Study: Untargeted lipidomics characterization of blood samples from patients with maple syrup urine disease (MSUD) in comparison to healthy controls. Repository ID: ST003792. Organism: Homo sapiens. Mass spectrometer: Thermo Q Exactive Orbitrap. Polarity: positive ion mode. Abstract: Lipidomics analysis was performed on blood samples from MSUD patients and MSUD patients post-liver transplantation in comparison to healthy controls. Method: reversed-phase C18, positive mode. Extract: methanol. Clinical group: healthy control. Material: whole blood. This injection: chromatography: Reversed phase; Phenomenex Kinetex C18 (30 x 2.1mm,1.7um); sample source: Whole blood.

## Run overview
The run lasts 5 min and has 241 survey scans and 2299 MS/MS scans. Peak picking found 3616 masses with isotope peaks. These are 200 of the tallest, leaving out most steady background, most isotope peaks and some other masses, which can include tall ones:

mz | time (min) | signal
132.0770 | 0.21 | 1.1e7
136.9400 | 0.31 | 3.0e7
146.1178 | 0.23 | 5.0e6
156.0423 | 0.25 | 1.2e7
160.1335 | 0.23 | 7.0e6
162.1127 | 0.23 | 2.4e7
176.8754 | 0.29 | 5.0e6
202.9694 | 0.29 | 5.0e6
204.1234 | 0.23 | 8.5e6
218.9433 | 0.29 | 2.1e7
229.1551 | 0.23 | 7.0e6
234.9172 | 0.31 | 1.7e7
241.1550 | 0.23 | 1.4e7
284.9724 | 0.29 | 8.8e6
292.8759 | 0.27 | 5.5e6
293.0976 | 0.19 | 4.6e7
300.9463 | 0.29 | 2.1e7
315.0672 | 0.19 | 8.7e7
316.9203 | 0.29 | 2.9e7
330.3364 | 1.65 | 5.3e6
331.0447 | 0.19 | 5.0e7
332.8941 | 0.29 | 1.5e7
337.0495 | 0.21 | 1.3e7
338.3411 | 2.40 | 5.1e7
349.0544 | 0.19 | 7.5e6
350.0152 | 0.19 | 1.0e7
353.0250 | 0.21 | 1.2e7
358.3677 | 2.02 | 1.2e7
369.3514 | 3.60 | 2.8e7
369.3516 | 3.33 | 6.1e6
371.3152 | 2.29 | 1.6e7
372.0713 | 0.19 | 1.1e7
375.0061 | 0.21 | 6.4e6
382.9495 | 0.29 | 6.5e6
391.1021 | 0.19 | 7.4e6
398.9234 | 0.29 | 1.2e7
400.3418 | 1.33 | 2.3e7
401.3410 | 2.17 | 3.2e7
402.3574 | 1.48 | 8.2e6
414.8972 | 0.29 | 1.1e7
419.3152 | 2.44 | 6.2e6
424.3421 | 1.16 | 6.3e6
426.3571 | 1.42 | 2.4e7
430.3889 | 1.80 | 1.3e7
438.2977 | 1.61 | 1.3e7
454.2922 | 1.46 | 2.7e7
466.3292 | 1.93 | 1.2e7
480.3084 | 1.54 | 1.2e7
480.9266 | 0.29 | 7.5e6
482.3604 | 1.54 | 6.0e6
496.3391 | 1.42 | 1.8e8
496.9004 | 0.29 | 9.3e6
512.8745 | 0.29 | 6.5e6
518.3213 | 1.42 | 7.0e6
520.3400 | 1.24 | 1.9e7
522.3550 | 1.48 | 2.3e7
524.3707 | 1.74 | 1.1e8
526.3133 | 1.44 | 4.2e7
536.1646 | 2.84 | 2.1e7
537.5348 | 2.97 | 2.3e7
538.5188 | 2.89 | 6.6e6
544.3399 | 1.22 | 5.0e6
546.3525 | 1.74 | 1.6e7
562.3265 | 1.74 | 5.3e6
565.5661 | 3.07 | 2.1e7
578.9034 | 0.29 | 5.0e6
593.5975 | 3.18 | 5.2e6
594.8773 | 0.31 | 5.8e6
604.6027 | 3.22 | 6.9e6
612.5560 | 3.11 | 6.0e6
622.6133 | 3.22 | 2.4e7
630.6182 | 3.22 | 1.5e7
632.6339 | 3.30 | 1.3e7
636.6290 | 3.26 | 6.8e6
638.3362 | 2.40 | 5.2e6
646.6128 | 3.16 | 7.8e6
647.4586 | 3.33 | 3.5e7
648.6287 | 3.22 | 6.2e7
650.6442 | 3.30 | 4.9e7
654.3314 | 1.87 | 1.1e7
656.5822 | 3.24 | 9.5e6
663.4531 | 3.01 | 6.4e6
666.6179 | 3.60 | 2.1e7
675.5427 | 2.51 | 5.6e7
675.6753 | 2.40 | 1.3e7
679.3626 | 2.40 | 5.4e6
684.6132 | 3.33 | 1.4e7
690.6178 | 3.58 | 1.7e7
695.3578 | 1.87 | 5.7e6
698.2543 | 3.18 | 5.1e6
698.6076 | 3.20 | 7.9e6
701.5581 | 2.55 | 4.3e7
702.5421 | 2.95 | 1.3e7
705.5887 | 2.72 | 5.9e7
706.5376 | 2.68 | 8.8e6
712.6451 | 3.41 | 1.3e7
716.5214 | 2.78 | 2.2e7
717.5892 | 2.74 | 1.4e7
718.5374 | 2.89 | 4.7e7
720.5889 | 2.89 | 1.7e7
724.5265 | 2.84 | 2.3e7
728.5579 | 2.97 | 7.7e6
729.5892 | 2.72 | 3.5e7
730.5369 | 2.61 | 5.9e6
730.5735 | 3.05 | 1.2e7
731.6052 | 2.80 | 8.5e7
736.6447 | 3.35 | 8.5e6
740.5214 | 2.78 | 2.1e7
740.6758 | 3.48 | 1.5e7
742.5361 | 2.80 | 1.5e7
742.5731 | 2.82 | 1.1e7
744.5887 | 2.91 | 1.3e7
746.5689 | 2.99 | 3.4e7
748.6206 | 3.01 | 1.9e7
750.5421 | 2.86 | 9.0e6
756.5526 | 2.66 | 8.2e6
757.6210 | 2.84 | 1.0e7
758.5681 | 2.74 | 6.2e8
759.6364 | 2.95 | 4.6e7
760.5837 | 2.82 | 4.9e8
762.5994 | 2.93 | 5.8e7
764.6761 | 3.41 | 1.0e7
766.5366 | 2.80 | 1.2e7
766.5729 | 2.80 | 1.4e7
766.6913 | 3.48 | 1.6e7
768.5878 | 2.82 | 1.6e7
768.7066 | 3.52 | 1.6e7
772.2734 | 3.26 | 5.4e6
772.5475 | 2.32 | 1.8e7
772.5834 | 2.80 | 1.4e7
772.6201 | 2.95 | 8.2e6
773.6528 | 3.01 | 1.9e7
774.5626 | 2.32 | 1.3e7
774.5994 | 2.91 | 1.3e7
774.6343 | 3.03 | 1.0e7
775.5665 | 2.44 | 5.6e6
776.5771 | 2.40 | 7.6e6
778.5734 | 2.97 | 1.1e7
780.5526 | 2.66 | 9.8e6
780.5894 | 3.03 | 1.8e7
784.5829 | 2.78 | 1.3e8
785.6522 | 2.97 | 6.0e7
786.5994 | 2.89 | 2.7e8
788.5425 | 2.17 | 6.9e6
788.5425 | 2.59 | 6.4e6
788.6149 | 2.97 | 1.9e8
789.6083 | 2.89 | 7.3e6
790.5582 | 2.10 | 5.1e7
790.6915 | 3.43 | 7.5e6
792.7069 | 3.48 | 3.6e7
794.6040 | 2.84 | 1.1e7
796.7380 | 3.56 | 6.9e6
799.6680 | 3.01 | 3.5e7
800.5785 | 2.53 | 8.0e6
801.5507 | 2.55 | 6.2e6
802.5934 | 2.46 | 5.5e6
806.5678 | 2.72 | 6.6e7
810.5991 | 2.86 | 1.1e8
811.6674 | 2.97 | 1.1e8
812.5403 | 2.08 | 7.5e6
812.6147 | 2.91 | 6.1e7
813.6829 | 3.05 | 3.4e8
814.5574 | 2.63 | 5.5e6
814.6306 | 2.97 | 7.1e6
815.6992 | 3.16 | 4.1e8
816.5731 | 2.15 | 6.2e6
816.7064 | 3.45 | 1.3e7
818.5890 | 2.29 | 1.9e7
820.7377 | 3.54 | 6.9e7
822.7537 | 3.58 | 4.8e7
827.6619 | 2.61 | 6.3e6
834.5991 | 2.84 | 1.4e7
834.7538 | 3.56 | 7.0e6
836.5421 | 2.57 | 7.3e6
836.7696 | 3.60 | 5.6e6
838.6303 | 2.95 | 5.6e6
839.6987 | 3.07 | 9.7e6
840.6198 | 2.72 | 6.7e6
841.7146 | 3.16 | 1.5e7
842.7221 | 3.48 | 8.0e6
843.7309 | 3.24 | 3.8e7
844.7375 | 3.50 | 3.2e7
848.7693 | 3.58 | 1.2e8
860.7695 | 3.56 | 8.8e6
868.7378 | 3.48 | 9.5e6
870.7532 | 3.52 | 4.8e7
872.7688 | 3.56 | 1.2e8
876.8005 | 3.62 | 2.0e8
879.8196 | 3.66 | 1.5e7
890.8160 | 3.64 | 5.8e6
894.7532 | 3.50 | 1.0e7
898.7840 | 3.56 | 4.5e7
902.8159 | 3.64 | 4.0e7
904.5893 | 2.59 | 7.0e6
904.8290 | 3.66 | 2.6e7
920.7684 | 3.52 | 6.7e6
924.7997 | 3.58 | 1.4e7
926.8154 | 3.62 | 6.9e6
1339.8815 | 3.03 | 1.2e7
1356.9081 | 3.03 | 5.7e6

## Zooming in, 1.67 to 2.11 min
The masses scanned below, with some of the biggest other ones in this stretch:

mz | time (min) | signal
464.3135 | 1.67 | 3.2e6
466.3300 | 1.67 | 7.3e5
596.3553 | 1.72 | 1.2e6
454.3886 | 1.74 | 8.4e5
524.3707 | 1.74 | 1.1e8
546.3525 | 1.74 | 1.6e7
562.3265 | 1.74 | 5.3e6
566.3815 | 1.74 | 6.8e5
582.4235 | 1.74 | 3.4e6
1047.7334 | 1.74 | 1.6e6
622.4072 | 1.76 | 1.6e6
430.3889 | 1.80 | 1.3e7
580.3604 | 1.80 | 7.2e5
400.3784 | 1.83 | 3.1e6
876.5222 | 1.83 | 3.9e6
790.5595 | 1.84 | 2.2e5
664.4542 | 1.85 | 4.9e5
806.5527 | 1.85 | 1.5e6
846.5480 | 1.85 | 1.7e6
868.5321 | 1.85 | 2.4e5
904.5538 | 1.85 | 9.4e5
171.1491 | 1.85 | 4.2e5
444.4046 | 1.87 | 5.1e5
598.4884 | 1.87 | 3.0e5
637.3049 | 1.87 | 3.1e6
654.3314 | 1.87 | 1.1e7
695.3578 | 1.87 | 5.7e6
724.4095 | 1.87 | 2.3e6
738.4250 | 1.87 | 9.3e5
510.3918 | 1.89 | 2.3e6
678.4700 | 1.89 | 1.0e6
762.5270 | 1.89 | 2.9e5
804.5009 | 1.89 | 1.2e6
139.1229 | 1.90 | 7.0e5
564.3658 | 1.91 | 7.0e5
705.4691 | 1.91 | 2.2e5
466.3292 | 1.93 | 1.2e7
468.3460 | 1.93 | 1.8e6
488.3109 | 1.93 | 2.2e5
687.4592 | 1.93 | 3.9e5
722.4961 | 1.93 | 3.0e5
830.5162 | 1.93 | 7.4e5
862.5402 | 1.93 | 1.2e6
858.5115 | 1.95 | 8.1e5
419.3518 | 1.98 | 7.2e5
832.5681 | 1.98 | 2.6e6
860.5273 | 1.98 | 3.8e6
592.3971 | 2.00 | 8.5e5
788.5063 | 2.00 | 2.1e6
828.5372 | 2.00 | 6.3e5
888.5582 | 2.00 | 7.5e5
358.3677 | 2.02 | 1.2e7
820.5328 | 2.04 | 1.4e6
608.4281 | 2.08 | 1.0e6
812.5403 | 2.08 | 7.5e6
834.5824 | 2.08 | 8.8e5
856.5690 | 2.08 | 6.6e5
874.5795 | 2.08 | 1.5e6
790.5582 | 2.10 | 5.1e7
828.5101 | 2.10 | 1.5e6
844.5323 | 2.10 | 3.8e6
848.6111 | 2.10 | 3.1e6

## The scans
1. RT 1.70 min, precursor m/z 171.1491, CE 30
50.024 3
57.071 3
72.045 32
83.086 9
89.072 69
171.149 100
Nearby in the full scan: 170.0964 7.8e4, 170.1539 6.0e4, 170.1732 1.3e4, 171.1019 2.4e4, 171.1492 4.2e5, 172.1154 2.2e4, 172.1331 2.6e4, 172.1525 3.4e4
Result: C9H19N2O+; most likely C9H18N2O as [M+H]+. No structure assigned. Estimated probability 0.89.
Structure candidates for C9H18N2O [M+H]+, most likely first: 3-Cyclohexyl-1,1-dimethylurea, CN(C)C(=O)NC1CCCCC1 (28%); not listed (72%)
Peak formulas, by exact mass: m/z 57.071 C4H9+ loss of C5H10N2O; m/z 72.045 C3H6NO+ loss of C6H13N; m/z 83.086 C6H11+ loss of C3H8N2O; m/z 89.072 C3H9N2O+ loss of C6H10; m/z 171.149 C9H19N2O+ (precursor)

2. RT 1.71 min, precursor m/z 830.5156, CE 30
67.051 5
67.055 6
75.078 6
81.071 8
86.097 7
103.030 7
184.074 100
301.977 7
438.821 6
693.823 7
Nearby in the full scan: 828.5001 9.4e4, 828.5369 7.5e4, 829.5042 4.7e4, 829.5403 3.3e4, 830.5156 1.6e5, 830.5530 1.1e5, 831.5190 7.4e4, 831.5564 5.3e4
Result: Small ions: 86.097 C5H12N+, 81.071 C6H9+, 67.055 C5H7+.

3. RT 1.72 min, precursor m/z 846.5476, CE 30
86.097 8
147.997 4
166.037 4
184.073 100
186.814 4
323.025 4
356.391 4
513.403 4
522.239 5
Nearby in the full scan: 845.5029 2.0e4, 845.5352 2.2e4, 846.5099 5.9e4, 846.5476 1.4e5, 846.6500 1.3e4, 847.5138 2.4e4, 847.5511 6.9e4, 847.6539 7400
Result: C44H81NO12P+; most likely C44H80NO12P as [M+H]+. No structure assigned. Estimated probability 0.72.
Structure candidates for C44H80NO12P [M+H]+, most likely first: CCCCCCC=CCCCCCCCC(=O)OC(COC(=O)CCCCC(=O)CC1C(O)CC(O)C1C=CC(O)CCCCC)COP(=O)([O-])OCC[N+](C)(C)C (9%); CCCCCCCCCCCCCCCC(=O)OCC(COP(=O)([O-])OCC[N+](C)(C)C)OC(=O)CCCC=CCC1C2CC(OO2)C1C=CC(CCCCC)OO (5%); CCCCCCC=CCCCCCCCC(=O)OCC(COP(=O)([O-])OCC[N+](C)(C)C)OC(=O)CCCCC(=O)CC1C(O)CC(O)C1C=CC(O)CCCCC (4%); CCC=CCC(O)C=CC1OC(O)CC(O)C1CC=CCCCC(=O)OC(COC(=O)CCCCCCCCCCCCCCC)COP(=O)([O-])OCC[N+](C)(C)C (4%); CCCCCCC=CCCCCCCCC(=O)OCC(COP(=O)([O-])OCC[N+](C)(C)C)OC(=O)CCCC=CCC1C(O)CC(O)OC1C=CC(O)CCCCC (3%); not listed (75%)
Peak formulas, by exact mass: m/z 86.097 C5H12N+; m/z 184.073 C5H15NO4P+; m/z 356.391 C23H50NO+

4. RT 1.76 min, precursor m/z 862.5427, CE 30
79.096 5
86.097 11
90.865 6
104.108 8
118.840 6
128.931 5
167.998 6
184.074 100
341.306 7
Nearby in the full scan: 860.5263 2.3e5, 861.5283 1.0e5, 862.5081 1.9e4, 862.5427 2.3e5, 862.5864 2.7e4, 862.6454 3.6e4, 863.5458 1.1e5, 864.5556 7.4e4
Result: Small ions: 104.108 C5H14NO+, 86.097 C5H12N+.

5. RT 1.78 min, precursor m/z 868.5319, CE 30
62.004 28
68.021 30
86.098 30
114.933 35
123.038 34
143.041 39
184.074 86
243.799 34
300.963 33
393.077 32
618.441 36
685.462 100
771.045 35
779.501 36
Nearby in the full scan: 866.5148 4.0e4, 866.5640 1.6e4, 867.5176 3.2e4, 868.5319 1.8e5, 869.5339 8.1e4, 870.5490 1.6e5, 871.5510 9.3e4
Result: Appears at about the same time as scan 3, and the two masses fit one molecule, C44H80NO12P, as [M+H]+ there and [M+Na]+ here. That would make the ion C44H80NNaO12P+.

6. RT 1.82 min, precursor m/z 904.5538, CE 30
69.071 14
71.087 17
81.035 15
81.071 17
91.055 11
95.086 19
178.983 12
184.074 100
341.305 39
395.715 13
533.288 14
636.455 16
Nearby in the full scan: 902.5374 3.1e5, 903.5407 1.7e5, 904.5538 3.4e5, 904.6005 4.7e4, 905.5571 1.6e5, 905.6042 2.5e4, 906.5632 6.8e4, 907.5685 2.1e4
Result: Small ions: 95.086 C7H11+, 91.055 C7H7+, 81.071 C6H9+, 81.035 C5H5O+, 69.071 C5H9+.

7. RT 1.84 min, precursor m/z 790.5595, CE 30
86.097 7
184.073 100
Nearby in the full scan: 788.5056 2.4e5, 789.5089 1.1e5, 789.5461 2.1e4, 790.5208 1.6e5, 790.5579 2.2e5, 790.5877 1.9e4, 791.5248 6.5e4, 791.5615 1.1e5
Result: Likely the lipid PC 34:2;O2 (C42H80NO10P, [M+H]+). Estimated probability 0.81.
Peak formulas, by exact mass: m/z 86.097 C5H12N+; m/z 184.073 C5H15NO4P+

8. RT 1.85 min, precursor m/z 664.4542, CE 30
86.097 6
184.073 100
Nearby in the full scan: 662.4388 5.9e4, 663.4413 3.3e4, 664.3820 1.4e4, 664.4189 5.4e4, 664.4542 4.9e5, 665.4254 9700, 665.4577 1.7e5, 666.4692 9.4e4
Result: Likely the lipid PC 26:1;O (C34H66NO9P, [M+H]+). Estimated probability 0.76.
Peak formulas, by exact mass: m/z 86.097 C5H12N+; m/z 184.073 C5H15NO4P+

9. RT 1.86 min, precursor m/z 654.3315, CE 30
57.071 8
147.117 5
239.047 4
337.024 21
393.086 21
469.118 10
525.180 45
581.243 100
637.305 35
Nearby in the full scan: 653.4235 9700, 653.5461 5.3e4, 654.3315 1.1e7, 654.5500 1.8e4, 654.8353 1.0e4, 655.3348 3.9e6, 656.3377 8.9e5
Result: Ion formula probably C33H54NO8P2+.

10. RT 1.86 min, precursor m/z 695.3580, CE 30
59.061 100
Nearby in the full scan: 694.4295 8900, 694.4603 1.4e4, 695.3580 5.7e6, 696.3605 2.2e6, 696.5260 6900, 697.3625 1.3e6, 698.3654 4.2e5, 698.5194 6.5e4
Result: Ion formula probably C35H57N2O8P2+. This ion alone may not settle the call. Estimated probability 0.76.
Peak formulas, by exact mass: m/z 59.061 C2H7N2+

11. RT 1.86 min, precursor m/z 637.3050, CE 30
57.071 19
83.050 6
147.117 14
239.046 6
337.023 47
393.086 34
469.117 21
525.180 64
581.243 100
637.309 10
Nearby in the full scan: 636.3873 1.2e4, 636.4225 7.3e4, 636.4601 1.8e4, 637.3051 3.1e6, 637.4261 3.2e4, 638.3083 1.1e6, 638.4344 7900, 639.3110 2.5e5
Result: Ion formula probably C33H51O8P2+. This ion alone may not settle the call.

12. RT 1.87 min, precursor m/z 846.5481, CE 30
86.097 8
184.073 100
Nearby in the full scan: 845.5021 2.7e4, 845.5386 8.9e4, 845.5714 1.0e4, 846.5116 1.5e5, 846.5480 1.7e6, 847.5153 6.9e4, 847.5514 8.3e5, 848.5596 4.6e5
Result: A weak lead: PC 36:4;O4, C44H80NO12P, [M+H]+. Estimated probability 0.51.
Peak formulas, by exact mass: m/z 86.097 C5H12N+; m/z 184.073 C5H15NO4P+

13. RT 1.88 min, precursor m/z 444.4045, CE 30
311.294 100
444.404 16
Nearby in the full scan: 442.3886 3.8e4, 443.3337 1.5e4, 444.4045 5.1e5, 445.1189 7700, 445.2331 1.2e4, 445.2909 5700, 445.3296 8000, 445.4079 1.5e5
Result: Ion formula probably C26H54NO4+.

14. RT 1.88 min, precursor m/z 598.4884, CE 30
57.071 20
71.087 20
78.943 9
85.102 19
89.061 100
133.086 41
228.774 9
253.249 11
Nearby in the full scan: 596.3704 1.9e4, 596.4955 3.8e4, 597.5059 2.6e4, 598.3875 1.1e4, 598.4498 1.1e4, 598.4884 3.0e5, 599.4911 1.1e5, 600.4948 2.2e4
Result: [M+NH4]+ of C31H64O9; a weak lead is CCCCCCCCCCCCCCCOCCOCCOCCOCCOCCOCCOCCOCCO or something close to it. Estimated probability 0.61. Class: Organooxygen compounds.
Peak formulas, by exact mass: m/z 57.071 C4H9+; m/z 71.087 C5H11+; m/z 85.102 C6H13+

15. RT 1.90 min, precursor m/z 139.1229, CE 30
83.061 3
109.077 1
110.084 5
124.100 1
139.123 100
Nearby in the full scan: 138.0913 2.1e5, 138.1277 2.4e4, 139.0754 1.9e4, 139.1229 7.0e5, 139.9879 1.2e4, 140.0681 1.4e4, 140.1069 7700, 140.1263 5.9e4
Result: C8H15N2+; most likely C8H14N2 as [M+H]+. No structure assigned. Estimated probability 0.81.
Peak formulas, by exact mass: m/z 83.061 C4H7N2+ loss of C4H8; m/z 109.077 C6H9N2+ loss of C2H6; m/z 139.123 C8H15N2+ (precursor)

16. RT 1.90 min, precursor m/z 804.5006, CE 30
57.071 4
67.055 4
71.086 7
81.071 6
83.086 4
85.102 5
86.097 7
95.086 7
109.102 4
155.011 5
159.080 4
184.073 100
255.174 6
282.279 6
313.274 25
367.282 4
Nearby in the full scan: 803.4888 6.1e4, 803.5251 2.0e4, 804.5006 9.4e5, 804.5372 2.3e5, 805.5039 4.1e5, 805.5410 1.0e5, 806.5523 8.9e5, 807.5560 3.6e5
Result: Small ions: 95.086 C7H11+, 86.097 C5H12N+, 81.071 C6H9+, 71.086 C5H11+.

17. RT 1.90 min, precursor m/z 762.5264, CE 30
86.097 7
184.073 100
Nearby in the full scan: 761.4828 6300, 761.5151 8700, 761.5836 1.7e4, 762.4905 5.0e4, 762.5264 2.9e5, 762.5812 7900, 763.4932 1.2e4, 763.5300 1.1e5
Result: A weak lead: PS 34:1, C40H76NO10P, [M+H]+. Estimated probability 0.65.
Peak formulas, by exact mass: m/z 86.097 C5H12N+; m/z 184.073 C5H15NO4P+

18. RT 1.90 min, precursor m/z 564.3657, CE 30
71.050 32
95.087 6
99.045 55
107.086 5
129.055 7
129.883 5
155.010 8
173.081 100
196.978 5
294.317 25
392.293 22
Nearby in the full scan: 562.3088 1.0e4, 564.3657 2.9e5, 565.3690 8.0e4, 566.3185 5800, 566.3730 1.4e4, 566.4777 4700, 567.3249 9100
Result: Ion formula probably C28H55NO8P+.
Peak formulas, by exact mass: m/z 71.050 C4H7O+; m/z 95.087 C7H11+; m/z 99.045 C5H7O2+; m/z 107.086 C8H11+; m/z 129.055 C6H9O3+; m/z 155.010 C3H8O5P+; m/z 173.081 C8H13O4+; m/z 294.317 C20H40N+; m/z 392.293 C20H43NO4P+ loss of C8H12O4

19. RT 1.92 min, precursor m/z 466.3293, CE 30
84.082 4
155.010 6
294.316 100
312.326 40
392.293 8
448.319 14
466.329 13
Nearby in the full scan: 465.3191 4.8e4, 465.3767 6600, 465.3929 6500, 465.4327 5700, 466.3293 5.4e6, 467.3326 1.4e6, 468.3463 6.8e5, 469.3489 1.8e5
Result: Ion formula C23H49NO6P+; adduct and structure open.

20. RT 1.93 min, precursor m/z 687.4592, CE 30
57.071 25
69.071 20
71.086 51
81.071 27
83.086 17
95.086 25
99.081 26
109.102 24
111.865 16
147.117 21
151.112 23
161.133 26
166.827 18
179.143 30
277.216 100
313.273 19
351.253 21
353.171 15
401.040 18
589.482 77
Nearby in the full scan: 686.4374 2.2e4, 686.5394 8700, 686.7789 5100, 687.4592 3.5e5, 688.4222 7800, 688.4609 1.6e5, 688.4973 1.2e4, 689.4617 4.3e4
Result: Ion formula C37H68O9P+; adduct and structure open. Estimated probability 0.95. Class: Glycerophospholipids.
Peak formulas, by exact mass: m/z 57.071 C4H9+; m/z 69.071 C5H9+; m/z 71.086 C5H11+; m/z 81.071 C6H9+; m/z 83.086 C6H11+; m/z 95.086 C7H11+; m/z 99.081 C6H11O+; m/z 109.102 C8H13+; m/z 147.117 C11H15+; m/z 151.112 C10H15O+; m/z 161.133 C12H17+; m/z 179.143 C12H19O+

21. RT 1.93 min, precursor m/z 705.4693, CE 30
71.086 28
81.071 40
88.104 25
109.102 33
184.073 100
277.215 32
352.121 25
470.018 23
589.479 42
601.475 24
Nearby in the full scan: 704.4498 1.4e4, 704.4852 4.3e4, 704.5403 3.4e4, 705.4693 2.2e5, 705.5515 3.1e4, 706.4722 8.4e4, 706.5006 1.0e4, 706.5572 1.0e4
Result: Small ions: 109.102 C8H13+, 81.071 C6H9+, 71.086 C5H11+.

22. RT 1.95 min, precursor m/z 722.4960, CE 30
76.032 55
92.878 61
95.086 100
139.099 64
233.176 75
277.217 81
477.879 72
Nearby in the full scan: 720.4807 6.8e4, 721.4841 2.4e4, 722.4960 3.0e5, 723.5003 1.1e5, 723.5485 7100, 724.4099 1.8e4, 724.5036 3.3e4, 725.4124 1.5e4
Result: Ion formula probably C37H73NO10P+. Estimated probability 0.59.
Peak formulas, by exact mass: m/z 95.086 C7H11+; m/z 233.176 C12H25O4+; m/z 277.217 C18H29O2+

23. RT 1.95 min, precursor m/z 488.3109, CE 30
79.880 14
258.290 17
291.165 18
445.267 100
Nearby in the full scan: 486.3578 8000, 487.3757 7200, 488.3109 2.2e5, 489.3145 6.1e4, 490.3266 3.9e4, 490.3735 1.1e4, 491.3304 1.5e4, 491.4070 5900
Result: Ion formula probably C23H48NNaO6P+. A better scan would help confirm this.

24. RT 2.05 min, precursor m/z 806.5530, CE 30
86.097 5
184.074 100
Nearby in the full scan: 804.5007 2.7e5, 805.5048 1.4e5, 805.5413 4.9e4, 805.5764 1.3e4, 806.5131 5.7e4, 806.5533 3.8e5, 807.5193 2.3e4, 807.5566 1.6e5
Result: Ion formula probably C42H81NO11P+. Estimated probability 0.64. Class: Glycerophospholipids.
Peak formulas, by exact mass: m/z 86.097 C5H12N+; m/z 184.074 C5H15NO4P+

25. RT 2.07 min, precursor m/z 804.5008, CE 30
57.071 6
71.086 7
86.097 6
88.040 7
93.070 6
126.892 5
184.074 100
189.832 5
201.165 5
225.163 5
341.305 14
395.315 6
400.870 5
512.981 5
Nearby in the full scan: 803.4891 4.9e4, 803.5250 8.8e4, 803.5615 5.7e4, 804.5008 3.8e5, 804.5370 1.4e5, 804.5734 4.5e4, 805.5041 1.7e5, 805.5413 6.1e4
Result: Small ions: 93.070 C7H9+, 88.040 C3H6NO2+, 86.097 C5H12N+, 71.086 C5H11+.

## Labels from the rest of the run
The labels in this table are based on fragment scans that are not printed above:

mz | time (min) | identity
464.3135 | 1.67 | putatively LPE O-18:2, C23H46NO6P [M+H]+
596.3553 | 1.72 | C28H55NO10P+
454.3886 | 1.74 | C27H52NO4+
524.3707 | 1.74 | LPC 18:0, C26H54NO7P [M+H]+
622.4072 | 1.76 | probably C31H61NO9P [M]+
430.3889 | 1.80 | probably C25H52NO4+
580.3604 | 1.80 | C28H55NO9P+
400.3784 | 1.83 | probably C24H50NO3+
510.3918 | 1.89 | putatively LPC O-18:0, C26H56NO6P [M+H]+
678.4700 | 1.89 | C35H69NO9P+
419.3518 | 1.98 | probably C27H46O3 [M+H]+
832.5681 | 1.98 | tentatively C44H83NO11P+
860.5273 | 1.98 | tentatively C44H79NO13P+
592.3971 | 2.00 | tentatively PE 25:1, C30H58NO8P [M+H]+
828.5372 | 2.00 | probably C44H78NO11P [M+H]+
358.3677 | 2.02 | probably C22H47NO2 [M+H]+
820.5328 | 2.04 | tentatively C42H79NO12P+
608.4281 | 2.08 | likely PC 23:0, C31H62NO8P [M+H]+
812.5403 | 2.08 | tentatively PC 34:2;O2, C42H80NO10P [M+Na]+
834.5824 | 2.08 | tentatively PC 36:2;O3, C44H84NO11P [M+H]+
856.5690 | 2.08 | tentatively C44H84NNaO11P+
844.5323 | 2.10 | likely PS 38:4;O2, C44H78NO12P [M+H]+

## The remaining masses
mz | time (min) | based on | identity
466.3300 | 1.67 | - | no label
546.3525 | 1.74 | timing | probably [M+Na]+ of the molecule that gives 524.3707 (LPC 18:0)
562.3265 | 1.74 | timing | probably [M+K]+ of the molecule that gives 524.3707 (LPC 18:0)
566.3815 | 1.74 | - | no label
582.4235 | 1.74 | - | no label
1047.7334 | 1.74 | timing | probably [2M+H]+ of the molecule that gives 524.3707 (LPC 18:0)
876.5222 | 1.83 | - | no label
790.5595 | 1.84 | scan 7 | likely PC 34:2;O2, C42H80NO10P [M+H]+
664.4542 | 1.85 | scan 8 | likely PC 26:1;O, C34H66NO9P [M+H]+
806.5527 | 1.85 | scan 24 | tentatively C42H81NO11P+
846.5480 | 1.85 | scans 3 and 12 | tentatively PC 36:4;O4, C44H80NO12P [M+H]+
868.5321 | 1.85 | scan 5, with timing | probably [M+Na]+ of the molecule that gives 846.5480 (tentatively PC 36:4;O4)
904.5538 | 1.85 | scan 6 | no label
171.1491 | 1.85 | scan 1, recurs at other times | probably C9H18N2O [M+H]+ (perhaps background, or a peak's tail)
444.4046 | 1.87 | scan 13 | tentatively C26H54NO4+
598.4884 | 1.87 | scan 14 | tentatively CCCCCCCCCCCCCCCOCCOCCOCCOCCOCCOCCOCCOCCO or an isomer, C31H64O9 [M+NH4]+, usually a lab contaminant
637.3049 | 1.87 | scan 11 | tentatively C33H51O8P2+
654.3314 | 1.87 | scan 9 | tentatively C33H54NO8P2+
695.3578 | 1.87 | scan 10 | tentatively C35H57N2O8P2+
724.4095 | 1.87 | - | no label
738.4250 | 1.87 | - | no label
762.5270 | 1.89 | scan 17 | tentatively PS 34:1, C40H76NO10P [M+H]+
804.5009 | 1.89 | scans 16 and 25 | no label
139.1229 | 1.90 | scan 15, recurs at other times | probably C8H14N2 [M+H]+ (perhaps background, or a peak's tail)
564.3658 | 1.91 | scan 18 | tentatively C28H55NO8P+
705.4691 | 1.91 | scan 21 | no label
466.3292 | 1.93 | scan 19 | probably C23H49NO6P+
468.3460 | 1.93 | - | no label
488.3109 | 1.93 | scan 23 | tentatively C23H48NNaO6P+
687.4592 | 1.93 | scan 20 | C37H68O9P+
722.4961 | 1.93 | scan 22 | tentatively C37H73NO10P+
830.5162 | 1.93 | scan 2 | no label
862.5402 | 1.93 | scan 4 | no label
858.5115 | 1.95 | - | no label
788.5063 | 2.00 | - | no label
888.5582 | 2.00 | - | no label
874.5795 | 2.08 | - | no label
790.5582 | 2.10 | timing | probably [M+H]+ of the molecule that gives 812.5403 (tentatively PC 34:2;O2)
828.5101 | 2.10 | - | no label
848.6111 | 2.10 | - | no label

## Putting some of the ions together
- At 1.74 min, 4 masses probably come from one molecule, LPC 18:0 (C26H54NO7P): 524.3707 [M+H]+, 546.3525 [M+Na]+, 562.3265 [M+K]+ and 1047.7334 [2M+H]+.
- At 1.85 min, 2 masses probably come from one molecule, tentatively PC 36:4;O4 (C44H80NO12P): 846.5480 [M+H]+ and 868.5321 [M+Na]+.
- At 2.08 min, 2 masses probably come from one molecule, tentatively PC 34:2;O2 (C42H80NO10P): 812.5403 [M+Na]+ and 790.5582 [M+H]+.